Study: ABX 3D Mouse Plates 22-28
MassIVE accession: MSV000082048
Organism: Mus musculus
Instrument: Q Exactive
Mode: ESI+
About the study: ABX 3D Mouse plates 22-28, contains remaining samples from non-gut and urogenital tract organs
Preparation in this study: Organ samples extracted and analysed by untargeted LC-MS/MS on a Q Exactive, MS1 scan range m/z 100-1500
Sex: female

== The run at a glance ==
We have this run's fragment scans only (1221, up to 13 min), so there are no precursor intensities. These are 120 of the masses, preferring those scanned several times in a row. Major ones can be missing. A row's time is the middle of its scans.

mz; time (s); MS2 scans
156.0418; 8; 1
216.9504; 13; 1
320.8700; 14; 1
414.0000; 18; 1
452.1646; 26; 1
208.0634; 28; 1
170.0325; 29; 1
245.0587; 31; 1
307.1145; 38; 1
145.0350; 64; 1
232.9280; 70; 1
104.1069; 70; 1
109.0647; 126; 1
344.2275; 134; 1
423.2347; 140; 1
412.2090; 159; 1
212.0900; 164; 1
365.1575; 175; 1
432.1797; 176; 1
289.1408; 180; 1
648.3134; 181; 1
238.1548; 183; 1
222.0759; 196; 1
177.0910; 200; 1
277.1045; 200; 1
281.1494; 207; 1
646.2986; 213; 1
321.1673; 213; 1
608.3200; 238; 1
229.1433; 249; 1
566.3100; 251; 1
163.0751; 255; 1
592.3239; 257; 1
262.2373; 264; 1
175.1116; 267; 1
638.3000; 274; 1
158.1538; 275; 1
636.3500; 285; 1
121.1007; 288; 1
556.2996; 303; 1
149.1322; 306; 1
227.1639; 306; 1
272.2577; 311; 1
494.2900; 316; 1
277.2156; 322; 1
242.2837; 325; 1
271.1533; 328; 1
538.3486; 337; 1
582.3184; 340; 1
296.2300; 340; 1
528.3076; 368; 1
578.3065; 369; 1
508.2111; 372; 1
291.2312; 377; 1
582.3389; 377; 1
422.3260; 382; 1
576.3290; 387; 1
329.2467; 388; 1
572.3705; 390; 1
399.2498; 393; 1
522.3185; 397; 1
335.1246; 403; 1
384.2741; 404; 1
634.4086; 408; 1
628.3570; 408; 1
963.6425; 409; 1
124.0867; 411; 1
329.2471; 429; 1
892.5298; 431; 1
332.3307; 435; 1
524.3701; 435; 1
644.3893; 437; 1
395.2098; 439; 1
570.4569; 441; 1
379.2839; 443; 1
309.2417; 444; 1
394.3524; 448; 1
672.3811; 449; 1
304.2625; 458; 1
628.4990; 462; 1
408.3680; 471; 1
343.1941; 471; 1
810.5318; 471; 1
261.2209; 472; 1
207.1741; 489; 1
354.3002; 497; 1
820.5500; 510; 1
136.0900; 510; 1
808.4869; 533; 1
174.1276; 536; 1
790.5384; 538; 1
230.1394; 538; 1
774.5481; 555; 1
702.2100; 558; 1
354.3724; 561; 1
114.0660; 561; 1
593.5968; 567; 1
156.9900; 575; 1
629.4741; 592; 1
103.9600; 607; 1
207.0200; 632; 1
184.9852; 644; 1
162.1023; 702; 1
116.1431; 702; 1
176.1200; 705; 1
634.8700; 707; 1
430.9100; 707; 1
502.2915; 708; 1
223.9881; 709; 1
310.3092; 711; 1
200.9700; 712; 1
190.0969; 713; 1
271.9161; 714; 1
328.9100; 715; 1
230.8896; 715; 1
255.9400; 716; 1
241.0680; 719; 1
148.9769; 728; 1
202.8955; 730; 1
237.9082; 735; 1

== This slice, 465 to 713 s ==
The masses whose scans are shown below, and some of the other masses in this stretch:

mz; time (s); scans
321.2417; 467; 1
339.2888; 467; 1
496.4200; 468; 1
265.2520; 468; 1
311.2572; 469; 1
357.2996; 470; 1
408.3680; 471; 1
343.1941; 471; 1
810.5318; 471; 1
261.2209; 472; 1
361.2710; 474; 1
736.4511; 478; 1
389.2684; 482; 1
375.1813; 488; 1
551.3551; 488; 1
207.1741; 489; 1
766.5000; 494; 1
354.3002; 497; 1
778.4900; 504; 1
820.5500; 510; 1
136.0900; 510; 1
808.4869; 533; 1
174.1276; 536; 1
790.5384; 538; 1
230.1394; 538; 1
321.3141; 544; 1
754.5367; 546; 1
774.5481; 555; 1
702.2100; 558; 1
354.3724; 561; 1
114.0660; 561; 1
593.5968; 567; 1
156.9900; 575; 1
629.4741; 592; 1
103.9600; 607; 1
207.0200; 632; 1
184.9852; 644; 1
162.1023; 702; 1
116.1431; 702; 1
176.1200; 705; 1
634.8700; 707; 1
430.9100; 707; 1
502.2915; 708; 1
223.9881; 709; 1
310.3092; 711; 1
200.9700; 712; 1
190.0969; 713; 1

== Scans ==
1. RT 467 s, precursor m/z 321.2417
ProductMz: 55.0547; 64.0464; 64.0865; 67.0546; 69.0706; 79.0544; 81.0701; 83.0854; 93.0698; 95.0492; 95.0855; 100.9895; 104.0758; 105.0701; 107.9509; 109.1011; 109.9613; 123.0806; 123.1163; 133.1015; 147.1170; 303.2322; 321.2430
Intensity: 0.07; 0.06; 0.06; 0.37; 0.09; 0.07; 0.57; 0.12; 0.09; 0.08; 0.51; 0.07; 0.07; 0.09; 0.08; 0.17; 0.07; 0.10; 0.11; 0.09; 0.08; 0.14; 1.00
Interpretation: Ion formula C20H33O3+; adduct and structure open.
Peak assignments:
55.0547 C4H7+
67.0546 C5H7+
69.0706 C5H9+
79.0544 C6H7+
81.0701 C6H9+
83.0854 C6H11+
93.0698 C7H9+
95.0492 C6H7O+
95.0855 C7H11+
105.0701 C8H9+
109.1011 C8H13+
123.0806 C8H11O+
123.1163 C9H15+
133.1015 C10H13+
147.1170 C11H15+
303.2322 C20H31O2+ (loss of H2O)
321.2430 C20H33O3+ (precursor)

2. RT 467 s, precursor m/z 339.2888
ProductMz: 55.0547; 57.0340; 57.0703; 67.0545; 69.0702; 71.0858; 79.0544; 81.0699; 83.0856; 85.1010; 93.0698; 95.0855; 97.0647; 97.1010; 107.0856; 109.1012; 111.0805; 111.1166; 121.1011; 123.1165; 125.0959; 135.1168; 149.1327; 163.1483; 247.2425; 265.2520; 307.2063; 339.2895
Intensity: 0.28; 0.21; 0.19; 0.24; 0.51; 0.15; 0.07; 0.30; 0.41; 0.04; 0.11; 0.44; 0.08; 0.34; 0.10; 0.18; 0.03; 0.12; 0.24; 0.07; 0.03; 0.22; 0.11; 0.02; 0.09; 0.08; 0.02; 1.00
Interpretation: Ion formula C21H39O3+; adduct and structure open. Class: Glycerolipids. Possibly formed in the source.
Peak assignments:
55.0547 C4H7+
57.0340 C3H5O+
57.0703 C4H9+
67.0545 C5H7+
69.0702 C5H9+
71.0858 C5H11+
79.0544 C6H7+
81.0699 C6H9+
83.0856 C6H11+
85.1010 C6H13+
93.0698 C7H9+
95.0855 C7H11+
97.0647 C6H9O+
97.1010 C7H13+
107.0856 C8H11+
109.1012 C8H13+
111.0805 C7H11O+
111.1166 C8H15+
121.1011 C9H13+
123.1165 C9H15+
125.0959 C8H13O+
135.1168 C10H15+
149.1327 C11H17+
163.1483 C12H19+
247.2425 C18H31+ (loss of C3H8O3)
265.2520 C18H33O+ (loss of C3H6O2)
339.2895 C21H39O3+ (precursor)

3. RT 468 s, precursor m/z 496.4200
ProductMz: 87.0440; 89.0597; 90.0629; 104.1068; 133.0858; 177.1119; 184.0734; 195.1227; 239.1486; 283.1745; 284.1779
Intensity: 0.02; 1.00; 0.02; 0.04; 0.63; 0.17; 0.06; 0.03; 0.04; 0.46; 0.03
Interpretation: C26H58NO7+; most likely C26H54O7 as [M+NH4]+. No structure assigned. Class: Organooxygen compounds.
Peak assignments:
283.1745 C12H27O7+

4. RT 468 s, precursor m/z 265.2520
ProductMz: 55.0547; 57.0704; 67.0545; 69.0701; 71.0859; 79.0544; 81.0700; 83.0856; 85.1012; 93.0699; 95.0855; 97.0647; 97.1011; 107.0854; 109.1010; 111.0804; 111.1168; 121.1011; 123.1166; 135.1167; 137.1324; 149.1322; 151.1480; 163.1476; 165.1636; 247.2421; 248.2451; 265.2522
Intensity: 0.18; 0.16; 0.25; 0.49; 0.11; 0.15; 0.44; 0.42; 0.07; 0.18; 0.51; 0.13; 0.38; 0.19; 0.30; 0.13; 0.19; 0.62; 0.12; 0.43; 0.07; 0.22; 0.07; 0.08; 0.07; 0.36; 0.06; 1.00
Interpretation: Ion formula C18H33O+; adduct and structure open. Class: Fatty Acyls.
Peak assignments:
55.0547 C4H7+
57.0704 C4H9+
67.0545 C5H7+
69.0701 C5H9+
71.0859 C5H11+
79.0544 C6H7+
81.0700 C6H9+
83.0856 C6H11+
85.1012 C6H13+
93.0699 C7H9+
95.0855 C7H11+
97.0647 C6H9O+
97.1011 C7H13+
107.0854 C8H11+
109.1010 C8H13+
111.0804 C7H11O+
111.1168 C8H15+
121.1011 C9H13+
123.1166 C9H15+
135.1167 C10H15+
137.1324 C10H17+
149.1322 C11H17+
151.1480 C11H19+
163.1476 C12H19+
165.1636 C12H21+
247.2421 C18H31+ (loss of H2O)
265.2522 C18H33O+ (precursor)

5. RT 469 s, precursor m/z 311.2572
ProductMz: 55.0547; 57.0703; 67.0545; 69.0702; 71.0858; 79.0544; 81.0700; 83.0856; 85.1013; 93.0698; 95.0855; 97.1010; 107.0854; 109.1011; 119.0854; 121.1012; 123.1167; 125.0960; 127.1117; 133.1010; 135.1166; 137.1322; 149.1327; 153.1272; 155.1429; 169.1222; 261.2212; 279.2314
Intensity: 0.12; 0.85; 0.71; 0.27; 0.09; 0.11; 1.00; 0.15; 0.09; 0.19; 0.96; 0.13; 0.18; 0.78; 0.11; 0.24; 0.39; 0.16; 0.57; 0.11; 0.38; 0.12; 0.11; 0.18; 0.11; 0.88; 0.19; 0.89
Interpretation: Ion formula C19H35O3+; adduct and structure open.
Peak assignments:
55.0547 C4H7+
57.0703 C4H9+
67.0545 C5H7+
69.0702 C5H9+
71.0858 C5H11+
79.0544 C6H7+
81.0700 C6H9+
83.0856 C6H11+
85.1013 C6H13+
93.0698 C7H9+
95.0855 C7H11+
97.1010 C7H13+
107.0854 C8H11+
109.1011 C8H13+
119.0854 C9H11+
121.1012 C9H13+
123.1167 C9H15+
125.0960 C8H13O+
127.1117 C8H15O+
133.1010 C10H13+
135.1166 C10H15+
137.1322 C10H17+
149.1327 C11H17+
153.1272 C10H17O+
155.1429 C10H19O+
169.1222 C10H17O2+
261.2212 C18H29O+
279.2314 C18H31O2+ (loss of CH4O)

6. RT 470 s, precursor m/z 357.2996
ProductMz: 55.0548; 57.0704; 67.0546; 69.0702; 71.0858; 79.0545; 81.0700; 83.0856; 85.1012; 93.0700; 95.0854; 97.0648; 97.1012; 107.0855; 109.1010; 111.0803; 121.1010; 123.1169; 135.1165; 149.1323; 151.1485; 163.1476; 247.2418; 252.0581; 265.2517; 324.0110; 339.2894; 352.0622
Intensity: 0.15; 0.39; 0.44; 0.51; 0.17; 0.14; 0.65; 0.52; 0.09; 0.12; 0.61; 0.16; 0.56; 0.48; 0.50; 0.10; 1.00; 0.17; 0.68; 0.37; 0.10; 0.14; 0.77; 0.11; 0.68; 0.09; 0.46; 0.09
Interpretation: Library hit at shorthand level: MG 18:1 | C21H40O4 | [M+H]+.
Peak assignments:
55.0548 C4H7+
57.0704 C4H9+
67.0546 C5H7+
69.0702 C5H9+
71.0858 C5H11+
79.0545 C6H7+
81.0700 C6H9+
83.0856 C6H11+
85.1012 C6H13+
93.0700 C7H9+
95.0854 C7H11+
97.0648 C6H9O+
97.1012 C7H13+
107.0855 C8H11+
109.1010 C8H13+
111.0803 C7H11O+
121.1010 C9H13+
123.1169 C9H15+
135.1165 C10H15+
149.1323 C11H17+
151.1485 C11H19+
163.1476 C12H19+
247.2418 C18H31+
265.2517 C18H33O+ (loss of C3H8O3)
339.2894 C21H39O3+ (loss of H2O)

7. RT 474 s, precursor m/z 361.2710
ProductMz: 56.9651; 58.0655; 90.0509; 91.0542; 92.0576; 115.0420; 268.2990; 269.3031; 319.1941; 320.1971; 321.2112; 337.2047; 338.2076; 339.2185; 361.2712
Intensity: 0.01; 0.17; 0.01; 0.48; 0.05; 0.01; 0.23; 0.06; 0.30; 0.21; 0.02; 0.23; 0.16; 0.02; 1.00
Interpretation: By mass alone: 91.0542 C7H7+, 58.0655 C3H8N+. Possible markers: 91.0542 (benzyl or tropylium). No formula scored well. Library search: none.

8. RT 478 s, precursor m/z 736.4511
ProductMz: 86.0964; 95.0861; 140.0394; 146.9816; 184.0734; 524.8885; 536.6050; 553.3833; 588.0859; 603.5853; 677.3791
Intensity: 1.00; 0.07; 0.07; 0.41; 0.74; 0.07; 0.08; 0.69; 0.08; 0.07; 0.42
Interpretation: Precursor loses C3H9N to 677.3791. By mass alone: 86.0964 C5H12N+. No formula scored well. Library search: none.

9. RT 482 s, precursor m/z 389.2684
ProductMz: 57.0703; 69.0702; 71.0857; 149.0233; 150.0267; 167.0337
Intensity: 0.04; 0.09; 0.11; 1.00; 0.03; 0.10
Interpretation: C24H37O4+; most likely C24H36O4 as [M+H]+. No structure assigned. Class: Benzene and substituted derivatives.
Ranked candidates for C24H36O4 [M+H]+:
2-O-(2-cyclohexylethyl) 1-O-octyl benzene-1,2-dicarboxylate, CCCCCCCCOC(=O)c1ccccc1C(=O)OCCC1CCCCC1 (14%)
CCCCC(CC)COC(=O)c1ccccc1C(=O)OCCC1CCCCC1 (14%)
2-O-(2-ethylcyclohexyl) 1-O-octyl benzene-1,2-dicarboxylate, CCCCCCCCOC(=O)c1ccccc1C(=O)OC1CCCCC1CC (5%)
other (67%)
Peak assignments:
69.0702 C5H9+
71.0857 C5H11+
149.0233 C8H5O3+
167.0337 C8H7O4+

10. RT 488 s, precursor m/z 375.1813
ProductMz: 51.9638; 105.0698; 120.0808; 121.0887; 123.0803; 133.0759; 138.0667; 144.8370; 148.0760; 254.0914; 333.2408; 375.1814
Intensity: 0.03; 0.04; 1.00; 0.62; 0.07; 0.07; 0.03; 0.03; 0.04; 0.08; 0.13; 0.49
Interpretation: C22H23N4O2+; most likely C22H22N4O2 as [M+H]+. No structure assigned.
Ranked candidates for C22H22N4O2 [M+H]+:
4,6-bis[(2,4-dimethylphenyl)diazenyl]benzene-1,3-diol, Cc1ccc(N=Nc2cc(N=Nc3ccc(C)cc3C)c(O)cc2O)c(C)c1 (10%)
Cc1ccc(NN=c2ccc(=O)c(=NNc3ccc(C)cc3C)c2=O)c(C)c1 (10%)
other (80%)
Peak assignments:
105.0698 C8H9+
120.0808 C8H10N+
121.0887 C8H11N+•
123.0803 C8H11O+
133.0759 C8H9N2+
148.0760 C9H10NO+
254.0914 C14H12N3O2+
375.1814 C22H23N4O2+ (precursor)

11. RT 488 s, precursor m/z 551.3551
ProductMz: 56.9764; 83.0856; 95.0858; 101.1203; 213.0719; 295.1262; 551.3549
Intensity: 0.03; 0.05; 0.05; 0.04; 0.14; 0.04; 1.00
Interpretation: By mass alone: 95.0858 C7H11+, 83.0856 C6H11+. No formula scored well. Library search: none.

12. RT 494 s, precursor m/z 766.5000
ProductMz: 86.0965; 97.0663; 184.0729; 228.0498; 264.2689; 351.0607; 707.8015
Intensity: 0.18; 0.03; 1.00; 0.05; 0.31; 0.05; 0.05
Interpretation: Probably PC 34:6;O, C42H72NO9P, as [M+H]+.
Peak assignments:
86.0965 C5H12N+
184.0729 C5H15NO4P+
228.0498 C9H10NO6+
264.2689 C18H34N+

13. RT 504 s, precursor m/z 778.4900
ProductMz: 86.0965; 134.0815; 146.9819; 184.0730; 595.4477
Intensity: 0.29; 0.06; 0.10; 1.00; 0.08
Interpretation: By mass alone: 134.0815 C5H12NO3+, 86.0965 C5H12N+. No formula scored well. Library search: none.

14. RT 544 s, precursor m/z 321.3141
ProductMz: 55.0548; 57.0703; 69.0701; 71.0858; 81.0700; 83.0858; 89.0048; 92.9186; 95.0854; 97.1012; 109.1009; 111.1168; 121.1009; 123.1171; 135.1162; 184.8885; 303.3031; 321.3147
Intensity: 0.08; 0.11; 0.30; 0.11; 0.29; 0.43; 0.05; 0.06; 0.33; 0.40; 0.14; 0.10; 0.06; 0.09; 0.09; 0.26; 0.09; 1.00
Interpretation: C22H41O+; most likely C22H42O2 as [M+H-H2O]+. No structure assigned. Class: Fatty Acyls.
Peak assignments:
55.0548 C4H7+
57.0703 C4H9+
69.0701 C5H9+
71.0858 C5H11+
81.0700 C6H9+
83.0858 C6H11+
95.0854 C7H11+
97.1012 C7H13+
109.1009 C8H13+
111.1168 C8H15+
121.1009 C9H13+
123.1171 C9H15+
135.1162 C10H15+
321.3147 C22H41O+ (precursor)

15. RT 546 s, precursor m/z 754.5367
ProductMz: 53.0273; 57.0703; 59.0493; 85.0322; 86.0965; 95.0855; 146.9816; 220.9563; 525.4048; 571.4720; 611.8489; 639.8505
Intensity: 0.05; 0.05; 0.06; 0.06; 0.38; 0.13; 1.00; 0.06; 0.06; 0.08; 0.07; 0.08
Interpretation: Best ion formula, uncertain: C40H78NNaO8P+. Class: Glycerophospholipids.
Peak assignments:
57.0703 C4H9+
59.0493 C3H7O+
86.0965 C5H12N+
95.0855 C7H11+
146.9816 C2H5NaO4P+
571.4720 C37H63O4+

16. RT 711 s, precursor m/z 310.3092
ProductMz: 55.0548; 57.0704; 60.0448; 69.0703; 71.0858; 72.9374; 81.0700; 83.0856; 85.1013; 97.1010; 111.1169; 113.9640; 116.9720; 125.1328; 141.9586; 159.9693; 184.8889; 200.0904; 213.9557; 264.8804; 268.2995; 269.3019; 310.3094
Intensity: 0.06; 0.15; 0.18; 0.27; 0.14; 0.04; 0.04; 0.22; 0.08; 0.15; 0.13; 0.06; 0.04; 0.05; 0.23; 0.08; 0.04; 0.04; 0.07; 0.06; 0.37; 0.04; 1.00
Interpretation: C20H40NO+; most likely C20H39NO as [M+H]+. No structure assigned.
Ranked candidates for C20H39NO [M+H]+:
N-[(Z)-octadec-9-enyl]acetamide, CCCCCCCCC=CCCCCCCCCNC(C)=O (22%)
other (78%)
Peak assignments:
55.0548 C4H7+
57.0704 C4H9+
60.0448 C2H6NO+
69.0703 C5H9+
71.0858 C5H11+
81.0700 C6H9+
83.0856 C6H11+
85.1013 C6H13+
97.1010 C7H13+
111.1169 C8H15+
125.1328 C9H17+
268.2995 C18H38N+ (loss of C2H2O)
310.3094 C20H40NO+ (precursor)

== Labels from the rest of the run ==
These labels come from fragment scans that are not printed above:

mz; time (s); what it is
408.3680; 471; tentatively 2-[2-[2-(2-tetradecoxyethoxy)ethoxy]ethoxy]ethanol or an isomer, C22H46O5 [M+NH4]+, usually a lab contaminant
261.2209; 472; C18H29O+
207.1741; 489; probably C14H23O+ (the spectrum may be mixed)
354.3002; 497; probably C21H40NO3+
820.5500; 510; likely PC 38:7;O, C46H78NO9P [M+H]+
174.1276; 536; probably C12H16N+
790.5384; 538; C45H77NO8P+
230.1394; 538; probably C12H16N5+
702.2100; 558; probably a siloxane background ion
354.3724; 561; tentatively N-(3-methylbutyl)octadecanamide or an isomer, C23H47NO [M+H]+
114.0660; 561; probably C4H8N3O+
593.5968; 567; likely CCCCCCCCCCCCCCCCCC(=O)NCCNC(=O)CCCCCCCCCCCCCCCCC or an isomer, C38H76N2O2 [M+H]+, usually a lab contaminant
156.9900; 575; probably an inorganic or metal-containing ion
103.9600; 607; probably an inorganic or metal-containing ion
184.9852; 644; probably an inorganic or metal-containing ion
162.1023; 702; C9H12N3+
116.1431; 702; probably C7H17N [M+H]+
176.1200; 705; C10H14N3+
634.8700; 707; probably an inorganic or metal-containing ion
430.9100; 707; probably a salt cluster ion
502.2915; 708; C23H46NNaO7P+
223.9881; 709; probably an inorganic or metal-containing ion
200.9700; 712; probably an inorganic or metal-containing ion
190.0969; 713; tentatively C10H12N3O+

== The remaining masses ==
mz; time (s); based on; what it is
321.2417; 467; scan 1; C20H33O3+
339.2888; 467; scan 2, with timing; probably [M+H-H2O]+ of the molecule that gives 357.2996 (putatively MG 18:1)
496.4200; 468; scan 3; probably C26H54O7 [M+NH4]+, in a PEG-type series, so probably a contaminant
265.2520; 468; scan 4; C18H33O+
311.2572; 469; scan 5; C19H35O3+
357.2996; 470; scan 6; putatively MG 18:1, C21H40O4 [M+H]+
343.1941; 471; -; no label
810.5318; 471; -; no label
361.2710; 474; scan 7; no label
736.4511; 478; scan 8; no label
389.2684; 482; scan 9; probably C24H36O4 [M+H]+
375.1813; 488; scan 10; probably C22H22N4O2 [M+H]+
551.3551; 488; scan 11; no label
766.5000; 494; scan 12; likely PC 34:6;O, C42H72NO9P [M+H]+
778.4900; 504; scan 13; no label
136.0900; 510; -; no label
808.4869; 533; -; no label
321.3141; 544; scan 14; probably C22H42O2 [M+H-H2O]+
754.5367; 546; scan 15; tentatively C40H78NNaO8P+
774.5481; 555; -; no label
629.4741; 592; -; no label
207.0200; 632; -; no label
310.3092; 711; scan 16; probably C20H39NO [M+H]+

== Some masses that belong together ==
- At 470 s, 2 masses probably come from one molecule, putatively MG 18:1 (C21H40O4): 357.2996 [M+H]+ and 339.2888 [M+H-H2O]+.